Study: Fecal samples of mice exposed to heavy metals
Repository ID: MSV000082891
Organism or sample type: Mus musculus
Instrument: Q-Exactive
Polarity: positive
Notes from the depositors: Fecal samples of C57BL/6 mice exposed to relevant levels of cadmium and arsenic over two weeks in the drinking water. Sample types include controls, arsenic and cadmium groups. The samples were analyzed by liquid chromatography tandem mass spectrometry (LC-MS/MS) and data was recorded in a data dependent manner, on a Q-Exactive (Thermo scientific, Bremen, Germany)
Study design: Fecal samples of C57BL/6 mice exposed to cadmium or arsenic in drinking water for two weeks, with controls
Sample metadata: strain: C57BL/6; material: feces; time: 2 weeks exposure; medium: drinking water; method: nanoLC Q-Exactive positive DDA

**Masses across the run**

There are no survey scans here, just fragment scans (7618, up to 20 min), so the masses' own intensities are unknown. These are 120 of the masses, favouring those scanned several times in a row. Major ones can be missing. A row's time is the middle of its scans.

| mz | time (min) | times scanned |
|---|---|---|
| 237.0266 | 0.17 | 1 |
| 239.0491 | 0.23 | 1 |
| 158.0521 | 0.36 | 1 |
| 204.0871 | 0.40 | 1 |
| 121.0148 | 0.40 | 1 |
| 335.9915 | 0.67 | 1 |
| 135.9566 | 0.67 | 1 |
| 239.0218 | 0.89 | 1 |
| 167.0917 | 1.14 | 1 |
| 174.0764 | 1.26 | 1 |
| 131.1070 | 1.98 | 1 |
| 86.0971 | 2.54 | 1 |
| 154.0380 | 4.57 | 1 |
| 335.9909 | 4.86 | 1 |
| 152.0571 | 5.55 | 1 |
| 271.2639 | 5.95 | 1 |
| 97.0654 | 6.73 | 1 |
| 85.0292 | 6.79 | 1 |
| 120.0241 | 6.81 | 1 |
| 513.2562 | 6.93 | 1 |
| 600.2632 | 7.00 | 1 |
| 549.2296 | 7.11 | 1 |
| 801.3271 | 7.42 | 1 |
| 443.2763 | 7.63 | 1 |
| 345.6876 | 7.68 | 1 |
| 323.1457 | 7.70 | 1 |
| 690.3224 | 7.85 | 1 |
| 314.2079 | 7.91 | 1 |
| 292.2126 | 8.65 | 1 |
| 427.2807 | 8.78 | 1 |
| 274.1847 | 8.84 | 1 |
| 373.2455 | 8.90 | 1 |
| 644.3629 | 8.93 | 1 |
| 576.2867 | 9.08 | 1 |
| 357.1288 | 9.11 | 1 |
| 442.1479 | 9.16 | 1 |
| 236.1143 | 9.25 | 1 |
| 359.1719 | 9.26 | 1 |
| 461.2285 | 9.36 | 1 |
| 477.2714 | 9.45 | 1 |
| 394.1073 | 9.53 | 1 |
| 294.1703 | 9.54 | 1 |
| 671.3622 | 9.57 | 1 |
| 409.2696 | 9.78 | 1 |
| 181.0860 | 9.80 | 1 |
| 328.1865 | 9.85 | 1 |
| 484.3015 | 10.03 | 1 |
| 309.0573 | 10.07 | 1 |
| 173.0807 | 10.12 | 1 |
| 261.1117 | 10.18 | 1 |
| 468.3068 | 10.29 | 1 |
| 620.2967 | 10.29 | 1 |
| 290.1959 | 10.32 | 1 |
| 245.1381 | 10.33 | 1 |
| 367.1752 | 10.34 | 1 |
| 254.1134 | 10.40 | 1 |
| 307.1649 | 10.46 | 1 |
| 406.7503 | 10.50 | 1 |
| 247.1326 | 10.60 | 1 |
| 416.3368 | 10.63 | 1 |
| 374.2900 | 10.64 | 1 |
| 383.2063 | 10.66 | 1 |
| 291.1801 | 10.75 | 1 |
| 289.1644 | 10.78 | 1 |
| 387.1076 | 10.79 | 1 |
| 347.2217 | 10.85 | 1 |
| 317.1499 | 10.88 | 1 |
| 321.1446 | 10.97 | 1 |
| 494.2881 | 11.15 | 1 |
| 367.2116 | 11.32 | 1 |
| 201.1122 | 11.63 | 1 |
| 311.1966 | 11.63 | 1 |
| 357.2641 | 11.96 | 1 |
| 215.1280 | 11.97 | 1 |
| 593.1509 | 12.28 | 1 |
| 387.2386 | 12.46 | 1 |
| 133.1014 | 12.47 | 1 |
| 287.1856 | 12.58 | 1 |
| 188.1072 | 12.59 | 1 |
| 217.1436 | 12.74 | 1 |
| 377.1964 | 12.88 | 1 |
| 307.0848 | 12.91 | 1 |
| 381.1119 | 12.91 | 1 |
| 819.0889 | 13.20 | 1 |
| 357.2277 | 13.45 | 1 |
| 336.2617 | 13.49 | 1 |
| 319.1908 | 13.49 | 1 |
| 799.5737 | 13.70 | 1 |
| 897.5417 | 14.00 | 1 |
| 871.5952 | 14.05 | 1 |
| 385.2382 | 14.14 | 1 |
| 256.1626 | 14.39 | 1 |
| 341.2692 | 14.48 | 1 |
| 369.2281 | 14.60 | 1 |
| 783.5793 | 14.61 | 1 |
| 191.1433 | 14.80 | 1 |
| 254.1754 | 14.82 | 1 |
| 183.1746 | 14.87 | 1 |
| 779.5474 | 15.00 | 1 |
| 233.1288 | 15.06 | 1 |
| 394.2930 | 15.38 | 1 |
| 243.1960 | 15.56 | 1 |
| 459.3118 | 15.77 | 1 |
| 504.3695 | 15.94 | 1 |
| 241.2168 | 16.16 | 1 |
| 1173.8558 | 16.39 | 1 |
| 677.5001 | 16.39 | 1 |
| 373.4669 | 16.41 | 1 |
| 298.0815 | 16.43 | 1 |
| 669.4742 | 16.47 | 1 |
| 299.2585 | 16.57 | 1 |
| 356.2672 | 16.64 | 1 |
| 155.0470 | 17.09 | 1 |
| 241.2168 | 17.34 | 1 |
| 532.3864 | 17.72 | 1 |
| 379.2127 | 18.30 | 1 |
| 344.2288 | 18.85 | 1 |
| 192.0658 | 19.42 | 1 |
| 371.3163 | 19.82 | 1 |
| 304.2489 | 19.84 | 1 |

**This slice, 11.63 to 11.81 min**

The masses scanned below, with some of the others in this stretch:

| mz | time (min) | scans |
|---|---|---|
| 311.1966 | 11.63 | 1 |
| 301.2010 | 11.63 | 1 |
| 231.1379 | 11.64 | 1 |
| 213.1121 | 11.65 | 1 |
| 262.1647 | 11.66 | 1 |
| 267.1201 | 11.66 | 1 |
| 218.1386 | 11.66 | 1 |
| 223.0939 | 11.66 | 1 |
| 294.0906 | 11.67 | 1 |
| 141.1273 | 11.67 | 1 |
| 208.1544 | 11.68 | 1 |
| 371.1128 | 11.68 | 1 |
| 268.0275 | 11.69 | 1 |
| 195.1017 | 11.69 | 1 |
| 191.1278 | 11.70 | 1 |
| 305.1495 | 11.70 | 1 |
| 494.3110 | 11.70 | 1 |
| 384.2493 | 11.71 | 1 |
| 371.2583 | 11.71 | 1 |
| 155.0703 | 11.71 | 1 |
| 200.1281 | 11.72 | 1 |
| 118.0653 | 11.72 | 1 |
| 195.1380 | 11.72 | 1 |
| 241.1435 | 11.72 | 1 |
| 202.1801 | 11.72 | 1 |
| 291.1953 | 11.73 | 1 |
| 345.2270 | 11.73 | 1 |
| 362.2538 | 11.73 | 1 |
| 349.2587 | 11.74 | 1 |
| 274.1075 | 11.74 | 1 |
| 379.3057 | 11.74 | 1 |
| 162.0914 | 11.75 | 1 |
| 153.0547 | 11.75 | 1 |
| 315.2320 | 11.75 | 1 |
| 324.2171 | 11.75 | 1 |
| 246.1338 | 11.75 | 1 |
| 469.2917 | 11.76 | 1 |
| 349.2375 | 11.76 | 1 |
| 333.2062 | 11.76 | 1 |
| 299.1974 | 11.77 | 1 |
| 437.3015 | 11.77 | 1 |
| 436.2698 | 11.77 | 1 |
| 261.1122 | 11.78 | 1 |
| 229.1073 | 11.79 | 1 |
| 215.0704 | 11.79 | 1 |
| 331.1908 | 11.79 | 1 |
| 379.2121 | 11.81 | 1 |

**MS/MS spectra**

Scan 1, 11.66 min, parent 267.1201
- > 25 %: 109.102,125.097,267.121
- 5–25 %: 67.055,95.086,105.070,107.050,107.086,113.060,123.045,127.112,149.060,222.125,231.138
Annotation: Ion formula C12H20NaO5+; adduct and structure open. This ion alone may not settle the call. Estimated probability 0.92.
Peak formulas, by exact mass: 267.121 = precursor | 149.060 = C9H9O2+ | 127.112 = C8H15O+ | 125.097 = C8H13O+ | 123.045 = C7H7O2+ | 113.060 = C6H9O2+ | 109.102 = C8H13+ | 107.086 = C8H11+ | 107.050 = C7H7O+ | 105.070 = C8H9+ | 95.086 = C7H11+ | 67.055 = C5H7+

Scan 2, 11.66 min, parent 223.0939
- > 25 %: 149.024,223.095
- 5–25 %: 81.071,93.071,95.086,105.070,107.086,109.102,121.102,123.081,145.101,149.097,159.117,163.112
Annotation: C10H16NaO4+; most likely C10H16O4 as [M+Na]+. No structure assigned. This scan alone may not settle the call. Estimated probability 0.72.
Peak formulas, by exact mass: 223.095 = precursor | 149.097 = C10H13O+ | 123.081 = C8H11O+ | 121.102 = C9H13+ | 109.102 = C8H13+ | 107.086 = C8H11+ | 105.070 = C8H9+ | 95.086 = C7H11+ | 93.071 = C7H9+ | 81.071 = C6H9+

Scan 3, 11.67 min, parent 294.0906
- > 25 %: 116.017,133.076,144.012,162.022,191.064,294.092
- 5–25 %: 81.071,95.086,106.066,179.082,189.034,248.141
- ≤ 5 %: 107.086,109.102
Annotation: Ranked ion formulas (unconfirmed): C13H16N3O3S+, score 0.88. The first would be C13H15N3O3S as [M+H]+. Under C13H16N3O3S+: peaks explained: 191.064 C10H11N2S+, 189.034 C6H9N2O3S+, 179.082 C9H11N2O2+, 162.022 C5H8NO3S+, 144.012 C5H6NO2S+, 133.076 C8H9N2+, 116.017 C4H6NOS+, 109.102 C8H13+, 107.086 C8H11+, 106.066 C7H8N+, 95.086 C7H11+, 81.071 C6H9+.

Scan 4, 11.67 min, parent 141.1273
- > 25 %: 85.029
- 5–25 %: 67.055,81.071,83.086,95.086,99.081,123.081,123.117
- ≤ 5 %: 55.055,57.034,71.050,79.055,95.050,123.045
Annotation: C9H17O+; most likely C9H16O as [M+H]+. No structure assigned. Some main peaks are unassigned, so the spectrum may be mixed.

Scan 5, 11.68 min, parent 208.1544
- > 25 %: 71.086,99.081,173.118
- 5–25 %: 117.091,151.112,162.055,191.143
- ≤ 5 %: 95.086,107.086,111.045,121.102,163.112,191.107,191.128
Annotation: Tentatively [(2R)-2,3-dihydroxypropyl] hexanoate, CCCCCC(=O)OCC(O)CO (C9H18O4, [M+NH4]+). Estimated probability 0.53. Likely class: Glycerolipids.
Peak formulas, by exact mass: 173.118 = C9H17O3+ (H2O + NH3 lost) | 117.091 = C6H13O2+ (C3H9NO2 lost) | 111.045 = C6H7O2+ | 107.086 = C8H11+ | 99.081 = C6H11O+ | 71.086 = C5H11+
Possible structures for C9H18O4 [M+NH4]+ (probability): [(2R)-2,3-dihydroxypropyl] hexanoate, CCCCCC(=O)OCC(O)CO (53%) | other (47%)

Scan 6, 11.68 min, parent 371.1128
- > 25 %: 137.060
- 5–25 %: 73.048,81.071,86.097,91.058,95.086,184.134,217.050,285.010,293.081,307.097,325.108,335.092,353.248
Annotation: C20H19O7+; most likely C20H18O7 as [M+H]+. No structure assigned. Estimated probability 0.84.
Peak formulas, by exact mass: 335.092 = C20H15O5+ (2 H2O lost) | 325.108 = C19H17O5+ (CH2O2 lost) | 307.097 = C19H15O4+ (CH2O2 + H2O lost) | 293.081 = C18H13O4+ (C2H6O3 lost) | 217.050 = C12H9O4+ | 137.060 = C8H9O2+ | 95.086 = C7H11+ | 81.071 = C6H9+

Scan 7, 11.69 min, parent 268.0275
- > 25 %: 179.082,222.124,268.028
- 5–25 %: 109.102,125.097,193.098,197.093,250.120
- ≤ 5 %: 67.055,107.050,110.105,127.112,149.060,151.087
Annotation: Fragments with one fitting formula: 107.050 C7H7O+, 67.055 C5H7+.

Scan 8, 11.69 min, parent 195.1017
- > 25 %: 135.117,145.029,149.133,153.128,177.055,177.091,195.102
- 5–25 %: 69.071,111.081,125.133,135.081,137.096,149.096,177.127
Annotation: C11H15O3+; most likely C11H14O3 as [M+H]+. No structure assigned.

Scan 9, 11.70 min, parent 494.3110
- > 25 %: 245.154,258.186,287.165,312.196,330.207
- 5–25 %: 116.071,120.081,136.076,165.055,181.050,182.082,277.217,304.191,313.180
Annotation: C27H44NO7+; most likely C27H43NO7 as [M+H]+. No structure assigned. Estimated probability 0.87.
Peak formulas, by exact mass: 330.207 = C20H28NO3+ | 304.191 = C18H26NO3+ | 287.165 = C18H23O3+ | 277.217 = C18H29O2+ | 258.186 = C17H24NO+ | 245.154 = C16H21O2+ | 182.082 = C9H12NO3+ | 181.050 = C9H9O4+ | 165.055 = C9H9O3+ | 136.076 = C8H10NO+ | 120.081 = C8H10N+ | 116.071 = C5H10NO2+

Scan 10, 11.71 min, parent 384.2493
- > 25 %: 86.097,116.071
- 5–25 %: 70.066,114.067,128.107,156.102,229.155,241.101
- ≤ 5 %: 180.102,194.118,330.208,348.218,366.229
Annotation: C19H34N3O5+; most likely C19H33N3O5 as [M+H]+. No structure assigned. Estimated probability 0.98.
Peak formulas, by exact mass: 229.155 = C11H21N2O3+ | 180.102 = C10H14NO2+ | 156.102 = C8H14NO2+ | 128.107 = C7H14NO+ | 116.071 = C5H10NO2+ | 114.067 = C4H8N3O+ | 86.097 = C5H12N+ | 70.066 = C4H8N+
Possible structures for C19H33N3O5 [M+H]+ (probability): CCC(C)C(NC(C)=O)C(=O)NC(C(=O)N1CCCC1C(=O)O)C(C)CC (in silico) (6%) | CCC(C)C(NC(C)=O)C(=O)NC(CC(C)C)C(=O)N1CCCC1C(=O)O (in silico) (5%) | other (89%)

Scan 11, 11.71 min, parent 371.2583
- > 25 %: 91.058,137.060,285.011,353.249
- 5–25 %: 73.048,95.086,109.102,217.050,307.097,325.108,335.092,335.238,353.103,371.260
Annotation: Ion formula C24H35O3+; adduct and structure open. Estimated probability 0.98.
Peak formulas, by exact mass: 371.260 = precursor | 353.249 = C24H33O2+ (H2O lost) | 335.238 = C24H31O+ (2 H2O lost) | 137.060 = C8H9O2+ | 109.102 = C8H13+ | 95.086 = C7H11+

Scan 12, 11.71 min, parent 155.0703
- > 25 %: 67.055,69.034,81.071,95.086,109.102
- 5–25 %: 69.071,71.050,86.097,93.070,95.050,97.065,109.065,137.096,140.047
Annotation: Ion formula C8H11O3+; adduct and structure open. May be an in-source fragment. Estimated probability 1.00.
Peak formulas, by exact mass: 109.065 = C7H9O+ (CH2O2 lost) | 97.065 = C6H9O+ (C2H2O2 lost) | 95.050 = C6H7O+ (C2H4O2 lost) | 93.070 = C7H9+ (CH2O3 lost) | 81.071 = C6H9+ (C2H2O3 lost) | 71.050 = C4H7O+ (C4H4O2 lost) | 69.071 = C5H9+ (C3H2O3 lost) | 69.034 = C4H5O+ (C4H6O2 lost) | 67.055 = C5H7+ (C3H4O3 lost)

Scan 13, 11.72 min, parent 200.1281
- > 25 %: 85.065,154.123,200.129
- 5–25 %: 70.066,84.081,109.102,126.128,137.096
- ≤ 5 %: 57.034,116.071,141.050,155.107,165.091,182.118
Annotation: Ion formula C10H18NO3+; adduct and structure open. Estimated probability 0.99.
Peak formulas, by exact mass: 200.129 = precursor | 182.118 = C10H16NO2+ (H2O lost) | 165.091 = C10H13O2+ (H2O + NH3 lost) | 155.107 = C9H15O2+ (CH3NO lost) | 154.123 = C9H16NO+ (CH2O2 lost) | 137.096 = C9H13O+ (CH5NO2 lost) | 126.128 = C8H16N+ (C2H2O3 lost) | 116.071 = C5H10NO2+ (C5H8O lost) | 109.102 = C8H13+ (C2H5NO3 lost) | 85.065 = C5H9O+ | 84.081 = C5H10N+ | 70.066 = C4H8N+ | 57.034 = C3H5O+

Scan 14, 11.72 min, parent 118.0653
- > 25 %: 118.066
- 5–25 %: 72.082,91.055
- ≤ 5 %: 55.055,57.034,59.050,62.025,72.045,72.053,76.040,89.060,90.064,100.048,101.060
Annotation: Ion formula C8H8N+; adduct and structure open. Estimated probability 0.97.
Peak formulas, by exact mass: 118.066 = precursor | 91.055 = C7H7+ (HCN lost)

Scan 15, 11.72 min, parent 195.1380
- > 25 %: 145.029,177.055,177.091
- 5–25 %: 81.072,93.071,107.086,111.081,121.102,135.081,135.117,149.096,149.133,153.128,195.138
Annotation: Neutral losses: C2H2O to 153.128, CH2O2 to 149.133, C2H6O to 149.096, C2H4O2 to 135.117. Fragments with one fitting formula: 149.133 C11H17+, 135.117 C10H15+, 121.102 C9H13+, 111.081 C7H11O+, 107.086 C8H11+, 93.071 C7H9+.

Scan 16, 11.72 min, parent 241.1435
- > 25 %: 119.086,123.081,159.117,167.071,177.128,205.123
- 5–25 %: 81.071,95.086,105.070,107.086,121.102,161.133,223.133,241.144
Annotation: Ion formula C13H21O4+; adduct and structure open. May be an in-source fragment. Estimated probability 1.00.
Peak formulas, by exact mass: 241.144 = precursor | 223.133 = C13H19O3+ (H2O lost) | 205.123 = C13H17O2+ (2 H2O lost) | 177.128 = C12H17O+ (CH2O2 + H2O lost) | 167.071 = C9H11O3+ (C4H10O lost) | 161.133 = C12H17+ (CH4O4 lost) | 159.117 = C12H15+ | 123.081 = C8H11O+ | 121.102 = C9H13+ | 119.086 = C9H11+ | 107.086 = C8H11+ | 105.070 = C8H9+ | 95.086 = C7H11+ | 81.071 = C6H9+

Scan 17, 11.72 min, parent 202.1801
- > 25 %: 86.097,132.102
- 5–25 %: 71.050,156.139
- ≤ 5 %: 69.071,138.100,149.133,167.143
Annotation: C11H24NO2+; most likely C11H23NO2 as [M+H]+. No structure assigned. Estimated probability 0.99.
Peak formulas, by exact mass: 156.139 = C9H18NO+ (C2H6O lost) | 149.133 = C11H17+ (2 H2O + NH3 lost) | 132.102 = C6H14NO2+ (C5H10 lost) | 86.097 = C5H12N+ | 71.050 = C4H7O+

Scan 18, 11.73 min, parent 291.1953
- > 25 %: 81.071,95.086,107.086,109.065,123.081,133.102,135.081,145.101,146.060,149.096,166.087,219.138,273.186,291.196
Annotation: Ion formula C18H27O3+; adduct and structure open. Estimated probability 1.00.
Peak formulas, by exact mass: 291.196 = precursor | 273.186 = C18H25O2+ (H2O lost) | 219.138 = C14H19O2+ (C4H8O lost) | 149.096 = C10H13O+ | 145.101 = C11H13+ | 135.081 = C9H11O+ | 133.102 = C10H13+ | 123.081 = C8H11O+ | 109.065 = C7H9O+ | 107.086 = C8H11+ | 95.086 = C7H11+ | 81.071 = C6H9+

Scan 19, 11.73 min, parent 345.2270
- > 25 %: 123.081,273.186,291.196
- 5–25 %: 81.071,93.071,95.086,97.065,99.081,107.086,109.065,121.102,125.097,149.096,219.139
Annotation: Tentatively delta14-9-PhytoF, CCC(O)C=CC(O)C1CC(O)C(CCCCCCCC(=O)O)O1 or a related isomer (C18H32O6, [M+H]+). Estimated probability 0.51.
Peak formulas, by exact mass: 291.196 = C18H27O3+ (3 H2O lost) | 273.186 = C18H25O2+ | 149.096 = C10H13O+ | 125.097 = C8H13O+ | 123.081 = C8H11O+ | 121.102 = C9H13+ | 109.065 = C7H9O+ | 107.086 = C8H11+ | 99.081 = C6H11O+ | 97.065 = C6H9O+ | 95.086 = C7H11+ | 93.071 = C7H9+ | 81.071 = C6H9+
Possible structures for C18H32O6 [M+H]+ (probability): delta14-9-PhytoF, CCC(O)C=CC(O)C1CC(O)C(CCCCCCCC(=O)O)O1 (11%) | delta14-10-PhytoF, CCC(O)C=CC1OC(C(O)CCCCCCCC(=O)O)CC1O (5%) | FA 18:2+4O, CCC(O)C1CC(O)C(C=CC(O)CCCCCCCC(=O)O)O1 (5%) | other (79%)

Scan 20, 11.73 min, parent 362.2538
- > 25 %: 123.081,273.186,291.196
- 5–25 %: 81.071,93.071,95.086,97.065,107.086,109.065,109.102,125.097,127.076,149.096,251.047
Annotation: C18H36NO6+; most likely C18H32O6 as [M+NH4]+. No structure assigned. Estimated probability 0.93.
Peak formulas, by exact mass: 291.196 = C18H27O3+ | 273.186 = C18H25O2+ | 149.096 = C10H13O+ | 127.076 = C7H11O2+ | 125.097 = C8H13O+ | 123.081 = C8H11O+ | 109.102 = C8H13+ | 109.065 = C7H9O+ | 107.086 = C8H11+ | 97.065 = C6H9O+ | 95.086 = C7H11+ | 93.071 = C7H9+ | 81.071 = C6H9+
Possible structures for C18H32O6 [M+NH4]+ (probability): delta14-10-PhytoF, CCC(O)C=CC1OC(C(O)CCCCCCCC(=O)O)CC1O (13%) | delta14-9-PhytoF, CCC(O)C=CC(O)C1CC(O)C(CCCCCCCC(=O)O)O1 (9%) | delta10-13-PhytoF, CCC1OC(C(O)C=CC(O)CCCCCCCC(=O)O)CC1O (4%) | FA 18:2+4O, CCC(O)C1CC(O)C(C=CC(O)CCCCCCCC(=O)O)O1 (4%) | other (70%)

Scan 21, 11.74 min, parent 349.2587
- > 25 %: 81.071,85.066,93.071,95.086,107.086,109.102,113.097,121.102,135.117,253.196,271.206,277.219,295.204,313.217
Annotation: Best ion formula, uncertain: C18H37O6+. This ion alone may not settle the call. Estimated probability 0.86.
Peak formulas, by exact mass: 135.117 = C10H15+ | 121.102 = C9H13+ | 113.097 = C7H13O+ | 109.102 = C8H13+ | 107.086 = C8H11+ | 95.086 = C7H11+ | 93.071 = C7H9+ | 85.066 = C5H9O+ | 81.071 = C6H9+

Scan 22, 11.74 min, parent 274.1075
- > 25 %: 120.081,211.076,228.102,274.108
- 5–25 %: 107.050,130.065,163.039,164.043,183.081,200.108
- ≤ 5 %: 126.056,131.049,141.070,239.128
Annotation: C15H16NO4+; most likely C15H15NO4 as [M+H]+. No structure assigned. Estimated probability 0.94.
Peak formulas, by exact mass: 274.108 = precursor | 228.102 = C14H14NO2+ (CH2O2 lost) | 211.076 = C14H11O2+ (CH5NO2 lost) | 200.108 = C13H14NO+ (C2H2O3 lost) | 183.081 = C13H11O+ (C2H5NO3 lost) | 163.039 = C9H7O3+ | 141.070 = C11H9+ | 131.049 = C9H7O+ | 130.065 = C9H8N+ | 126.056 = C6H8NO2+ | 120.081 = C8H10N+ | 107.050 = C7H7O+

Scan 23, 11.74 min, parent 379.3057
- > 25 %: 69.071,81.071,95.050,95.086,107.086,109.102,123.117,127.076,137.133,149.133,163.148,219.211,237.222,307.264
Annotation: Best ion formula, uncertain: C20H43O6+. This ion alone may not settle the call. Estimated probability 0.87.
Peak formulas, by exact mass: 307.264 = C20H35O2+ | 163.148 = C12H19+ | 149.133 = C11H17+ | 137.133 = C10H17+ | 127.076 = C7H11O2+ | 123.117 = C9H15+ | 109.102 = C8H13+ | 107.086 = C8H11+ | 95.086 = C7H11+ | 95.050 = C6H7O+ | 81.071 = C6H9+ | 69.071 = C5H9+

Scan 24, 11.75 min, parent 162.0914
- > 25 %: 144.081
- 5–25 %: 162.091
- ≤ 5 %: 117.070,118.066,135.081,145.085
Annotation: C10H12NO+; most likely C10H11NO as [M+H]+. No structure assigned. Estimated probability 0.98. Likely class: Indoles and derivatives.
Peak formulas, by exact mass: 162.091 = precursor | 144.081 = C10H10N+ (H2O lost)
Possible structures for C10H11NO [M+H]+ (probability): Indole-3-ethanol, OCCc1c[nH]c2ccccc12 (32%) | 2-(2H-isoindol-5-yl)ethanol, OCCc1ccc2c[nH]cc2c1 (3%) | other (65%)

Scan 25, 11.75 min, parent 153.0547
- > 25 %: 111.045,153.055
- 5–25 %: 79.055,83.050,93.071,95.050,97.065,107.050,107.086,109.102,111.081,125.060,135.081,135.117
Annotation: Ion formula C8H9O3+; adduct and structure open. Estimated probability 1.00.
Peak formulas, by exact mass: 153.055 = precursor | 125.060 = C7H9O2+ (CO lost) | 111.045 = C6H7O2+ (C2H2O lost) | 107.050 = C7H7O+ (CH2O2 lost) | 97.065 = C6H9O+ (C2O2 lost) | 95.050 = C6H7O+ (C2H2O2 lost) | 83.050 = C5H7O+ (C3H2O2 lost) | 79.055 = C6H7+ (C2H2O3 lost)

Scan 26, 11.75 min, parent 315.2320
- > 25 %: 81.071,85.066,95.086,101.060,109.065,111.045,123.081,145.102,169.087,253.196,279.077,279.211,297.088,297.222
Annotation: Ion formula C21H31O2+; adduct and structure open. Estimated probability 1.00.
Peak formulas, by exact mass: 297.222 = C21H29O+ (H2O lost) | 279.211 = C21H27+ (2 H2O lost) | 253.196 = C19H25+ (C2H6O2 lost) | 145.102 = C11H13+ | 123.081 = C8H11O+ | 111.045 = C6H7O2+ | 109.065 = C7H9O+ | 101.060 = C5H9O2+ | 95.086 = C7H11+ | 85.066 = C5H9O+ | 81.071 = C6H9+
Possible structures (probability): 16-Dehydropregnenolone, CC(=O)C1=CCC2C3CC=C4CC(O)CCC4(C)C3CCC12C as [M+H]+ (32%) | Alfaxalone, CC(=O)C1CCC2C3CCC4CC(O)CCC4(C)C3C(=O)CC12C as [M+H-H2O]+ (12%) | 7alpha-hydroxypregnenolone, CC(=O)C1CCC2C3C(O)C=C4CC(O)CCC4(C)C3CCC12C as [M+H-H2O]+ (11%) | 17alpha-hydroxypregnenolone, CC(=O)C1(O)CCC2C3CC=C4CC(O)CCC4(C)C3CCC21C as [M+H-H2O]+ (5%) | 16alpha-hydroxypregnenolone, CC(=O)C1C(O)CC2C3CC=C4CC(O)CCC4(C)C3CCC21C as [M+H-H2O]+ (4%) | other (36%)

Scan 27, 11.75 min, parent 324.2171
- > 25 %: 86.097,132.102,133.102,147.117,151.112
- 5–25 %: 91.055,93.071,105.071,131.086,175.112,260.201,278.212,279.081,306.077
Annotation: Neutral formula C18H29NO4 ([M+H]+); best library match JA-L-Ile, SMILES CCC=CCC1C(=O)CCC1CC(=O)NC(C(=O)O)C(C)CC. Stereochemistry is not determined.
Peak formulas, by exact mass: 278.212 = C17H28NO2+ (CH2O2 lost) | 260.201 = C17H26NO+ (CH2O2 + H2O lost) | 175.112 = C12H15O+ | 151.112 = C10H15O+ | 147.117 = C11H15+ | 133.102 = C10H13+ | 132.102 = C6H14NO2+ | 131.086 = C10H11+ | 105.071 = C8H9+ | 93.071 = C7H9+ | 91.055 = C7H7+ | 86.097 = C5H12N+

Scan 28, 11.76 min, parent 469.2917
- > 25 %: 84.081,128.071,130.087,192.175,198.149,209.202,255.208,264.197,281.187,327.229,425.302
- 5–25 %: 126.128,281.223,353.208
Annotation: Best ion formula, uncertain: C24H41N2O7+. Estimated probability 0.63.
Peak formulas, by exact mass: 425.302 = C23H41N2O5+ (CO2 lost) | 353.208 = C18H29N2O5+ | 327.229 = C17H31N2O4+ | 281.223 = C16H29N2O2+ | 281.187 = C15H25N2O3+ | 264.197 = C16H26NO2+ | 255.208 = C14H27N2O2+ | 209.202 = C13H25N2+ | 198.149 = C11H20NO2+ | 192.175 = C13H22N+ | 130.087 = C6H12NO2+ | 128.071 = C6H10NO2+ | 126.128 = C8H16N+ | 84.081 = C5H10N+

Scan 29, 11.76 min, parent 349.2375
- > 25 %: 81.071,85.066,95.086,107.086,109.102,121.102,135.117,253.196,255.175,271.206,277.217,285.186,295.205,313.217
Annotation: C21H33O4+; most likely C21H32O4 as [M+H]+. No structure assigned. Estimated probability 0.85.
Peak formulas, by exact mass: 313.217 = C21H29O2+ (2 H2O lost) | 285.186 = C19H25O2+ | 277.217 = C18H29O2+ (C3H4O2 lost) | 271.206 = C19H27O+ (C2H6O3 lost) | 255.175 = C18H23O+ | 253.196 = C19H25+ | 135.117 = C10H15+ | 121.102 = C9H13+ | 109.102 = C8H13+ | 107.086 = C8H11+ | 95.086 = C7H11+ | 85.066 = C5H9O+ | 81.071 = C6H9+
Possible structures for C21H32O4 [M+H]+ (probability): CC(=O)C1(O)CCC2C3CCC4CC(O)CCC4(C)C3C(=O)CC21C (17%) | CC(=O)OC1(O)CCC2(C)C(CCC3C4CCC(=O)C4(C)CCC32)C1 (6%) | 5beta-dihydrocorticosterone, CC12CC(O)C3C(CCC4CC(=O)CCC43C)C1CCC2C(=O)CO (6%) | CC(=O)C1CCC2C3CCC4CC(O)CCC4(C)C3C3CC12C(O)O3 (3%) | other (68%)

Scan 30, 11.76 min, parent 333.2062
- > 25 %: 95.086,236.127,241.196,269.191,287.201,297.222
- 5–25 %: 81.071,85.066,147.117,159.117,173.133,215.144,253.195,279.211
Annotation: C20H29O4+; most likely C20H28O4 as [M+H]+. No structure assigned. Estimated probability 0.75.
Peak formulas, by exact mass: 287.201 = C19H27O2+ (CH2O2 lost) | 269.191 = C19H25O+ (CH2O2 + H2O lost) | 253.195 = C19H25+ (CH4O4 lost) | 241.196 = C18H25+ (C2H4O4 lost) | 215.144 = C15H19O+ | 173.133 = C13H17+ | 159.117 = C12H15+ | 147.117 = C11H15+ | 95.086 = C7H11+ | 85.066 = C5H9O+ | 81.071 = C6H9+
Possible structures for C20H28O4 [M+H]+ (probability): Gibberellin A12, C=C1CC23CC1CCC2C1(C)CCCC(C)(C(=O)O)C1C3C(=O)O (12%) | other (88%)

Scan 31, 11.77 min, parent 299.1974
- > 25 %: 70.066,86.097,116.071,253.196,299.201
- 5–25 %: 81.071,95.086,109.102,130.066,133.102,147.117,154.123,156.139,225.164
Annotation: Fragments with one fitting formula: 147.117 C11H15+, 133.102 C10H13+, 116.071 C5H10NO2+, 109.102 C8H13+, 95.086 C7H11+, 86.097 C5H12N+, 81.071 C6H9+, 70.066 C4H8N+.

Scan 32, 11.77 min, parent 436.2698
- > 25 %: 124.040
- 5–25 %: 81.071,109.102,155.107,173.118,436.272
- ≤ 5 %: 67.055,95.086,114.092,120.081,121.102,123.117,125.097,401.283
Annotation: Best ion formula, uncertain: C24H38NO6+. This ion alone may not settle the call. Estimated probability 0.67.
Peak formulas, by exact mass: 436.272 = precursor | 173.118 = C9H17O3+ | 155.107 = C9H15O2+ | 124.040 = C6H6NO2+ | 109.102 = C8H13+ | 81.071 = C6H9+ | 67.055 = C5H7+

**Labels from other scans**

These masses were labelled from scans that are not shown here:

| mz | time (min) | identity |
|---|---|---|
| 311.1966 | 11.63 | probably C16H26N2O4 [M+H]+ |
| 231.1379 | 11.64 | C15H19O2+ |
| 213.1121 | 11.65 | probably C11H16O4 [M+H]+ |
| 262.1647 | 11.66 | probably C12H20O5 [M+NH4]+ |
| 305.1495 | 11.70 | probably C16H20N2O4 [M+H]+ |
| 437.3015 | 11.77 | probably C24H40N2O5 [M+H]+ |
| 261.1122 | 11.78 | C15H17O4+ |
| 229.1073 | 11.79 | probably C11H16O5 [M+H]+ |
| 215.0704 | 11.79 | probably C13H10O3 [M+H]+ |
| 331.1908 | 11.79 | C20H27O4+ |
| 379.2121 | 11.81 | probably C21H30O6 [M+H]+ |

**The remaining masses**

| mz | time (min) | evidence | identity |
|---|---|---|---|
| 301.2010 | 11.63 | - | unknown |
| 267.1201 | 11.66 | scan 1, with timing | probably [M+Na]+ of the molecule that gives 262.1647 (C12H20O5) |
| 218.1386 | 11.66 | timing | probably [M+NH4]+ of the molecule that gives 223.0939 (C10H16O4) |
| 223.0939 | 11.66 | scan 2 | probably C10H16O4 [M+Na]+ |
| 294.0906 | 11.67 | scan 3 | unknown |
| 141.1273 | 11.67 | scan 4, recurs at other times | probably C9H16O [M+H]+ (the spectrum may be mixed) (perhaps background, or a peak's tail) |
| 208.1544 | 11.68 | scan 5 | tentatively [(2R)-2,3-dihydroxypropyl] hexanoate, C9H18O4 [M+NH4]+ |
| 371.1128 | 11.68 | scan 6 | probably C20H18O7 [M+H]+ |
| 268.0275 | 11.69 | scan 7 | unknown |
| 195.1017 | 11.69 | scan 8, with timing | probably [M+H-H2O]+ of the molecule that gives 213.1121 (C11H16O4) |
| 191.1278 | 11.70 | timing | probably [M+H]+ of the molecule that gives 208.1544 (tentatively [(2R)-2,3-dihydroxypropyl] hexanoate) |
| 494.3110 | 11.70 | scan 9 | probably C27H43NO7 [M+H]+ |
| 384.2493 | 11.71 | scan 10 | probably C19H33N3O5 [M+H]+ |
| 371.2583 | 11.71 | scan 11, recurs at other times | C24H35O3+ (perhaps background, or a peak's tail) |
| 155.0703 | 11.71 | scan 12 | C8H11O3+ |
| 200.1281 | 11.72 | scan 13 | C10H18NO3+ |
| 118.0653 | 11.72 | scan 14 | C8H8N+ |
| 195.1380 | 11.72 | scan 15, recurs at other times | unknown (perhaps background, or a peak's tail) |
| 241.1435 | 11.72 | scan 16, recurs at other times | C13H21O4+ (perhaps background, or a peak's tail) |
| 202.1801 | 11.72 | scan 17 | probably C11H23NO2 [M+H]+ |
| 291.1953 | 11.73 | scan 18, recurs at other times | C18H27O3+ (perhaps background, or a peak's tail) |
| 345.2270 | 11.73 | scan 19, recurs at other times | tentatively delta14-9-PhytoF or an isomer, C18H32O6 [M+H]+ (perhaps background, or a peak's tail) |
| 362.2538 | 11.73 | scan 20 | probably C18H32O6 [M+NH4]+ |
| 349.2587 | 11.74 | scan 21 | tentatively C18H37O6+ |
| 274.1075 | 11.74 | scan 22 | probably C15H15NO4 [M+H]+ |
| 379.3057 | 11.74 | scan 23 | tentatively C20H43O6+ |
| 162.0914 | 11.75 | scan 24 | probably C10H11NO [M+H]+ |
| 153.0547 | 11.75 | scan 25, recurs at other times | C8H9O3+ (perhaps background, or a peak's tail) |
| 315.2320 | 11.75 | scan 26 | C21H31O2+ |
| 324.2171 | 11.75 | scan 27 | putatively JA-L-Ile or an isomer, C18H29NO4 [M+H]+ |
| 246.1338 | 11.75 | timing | probably [M+NH4]+ of the molecule that gives 229.1073 (C11H16O5) |
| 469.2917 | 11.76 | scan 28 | tentatively C24H41N2O7+ |
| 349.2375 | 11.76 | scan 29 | probably C21H32O4 [M+H]+ |
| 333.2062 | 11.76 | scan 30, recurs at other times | probably C20H28O4 [M+H]+ (perhaps background, or a peak's tail) |
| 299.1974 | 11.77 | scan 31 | unknown |
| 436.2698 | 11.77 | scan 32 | tentatively C24H38NO6+ |

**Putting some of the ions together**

- At 11.65 min, 2 masses probably come from one molecule, C11H16O4: 213.1121 [M+H]+ and 195.1017 [M+H-H2O]+.
- At 11.66 min, 2 masses probably come from one molecule, C12H20O5: 262.1647 [M+NH4]+ and 267.1201 [M+Na]+.
- At 11.66 min, 2 masses probably come from one molecule, C10H16O4: 223.0939 [M+Na]+ and 218.1386 [M+NH4]+.
- At 11.68 min, 2 masses probably come from one molecule, tentatively [(2R)-2,3-dihydroxypropyl] hexanoate (C9H18O4): 208.1544 [M+NH4]+ and 191.1278 [M+H]+.
- At 11.79 min, 2 masses probably come from one molecule, C11H16O5: 229.1073 [M+H]+ and 246.1338 [M+NH4]+.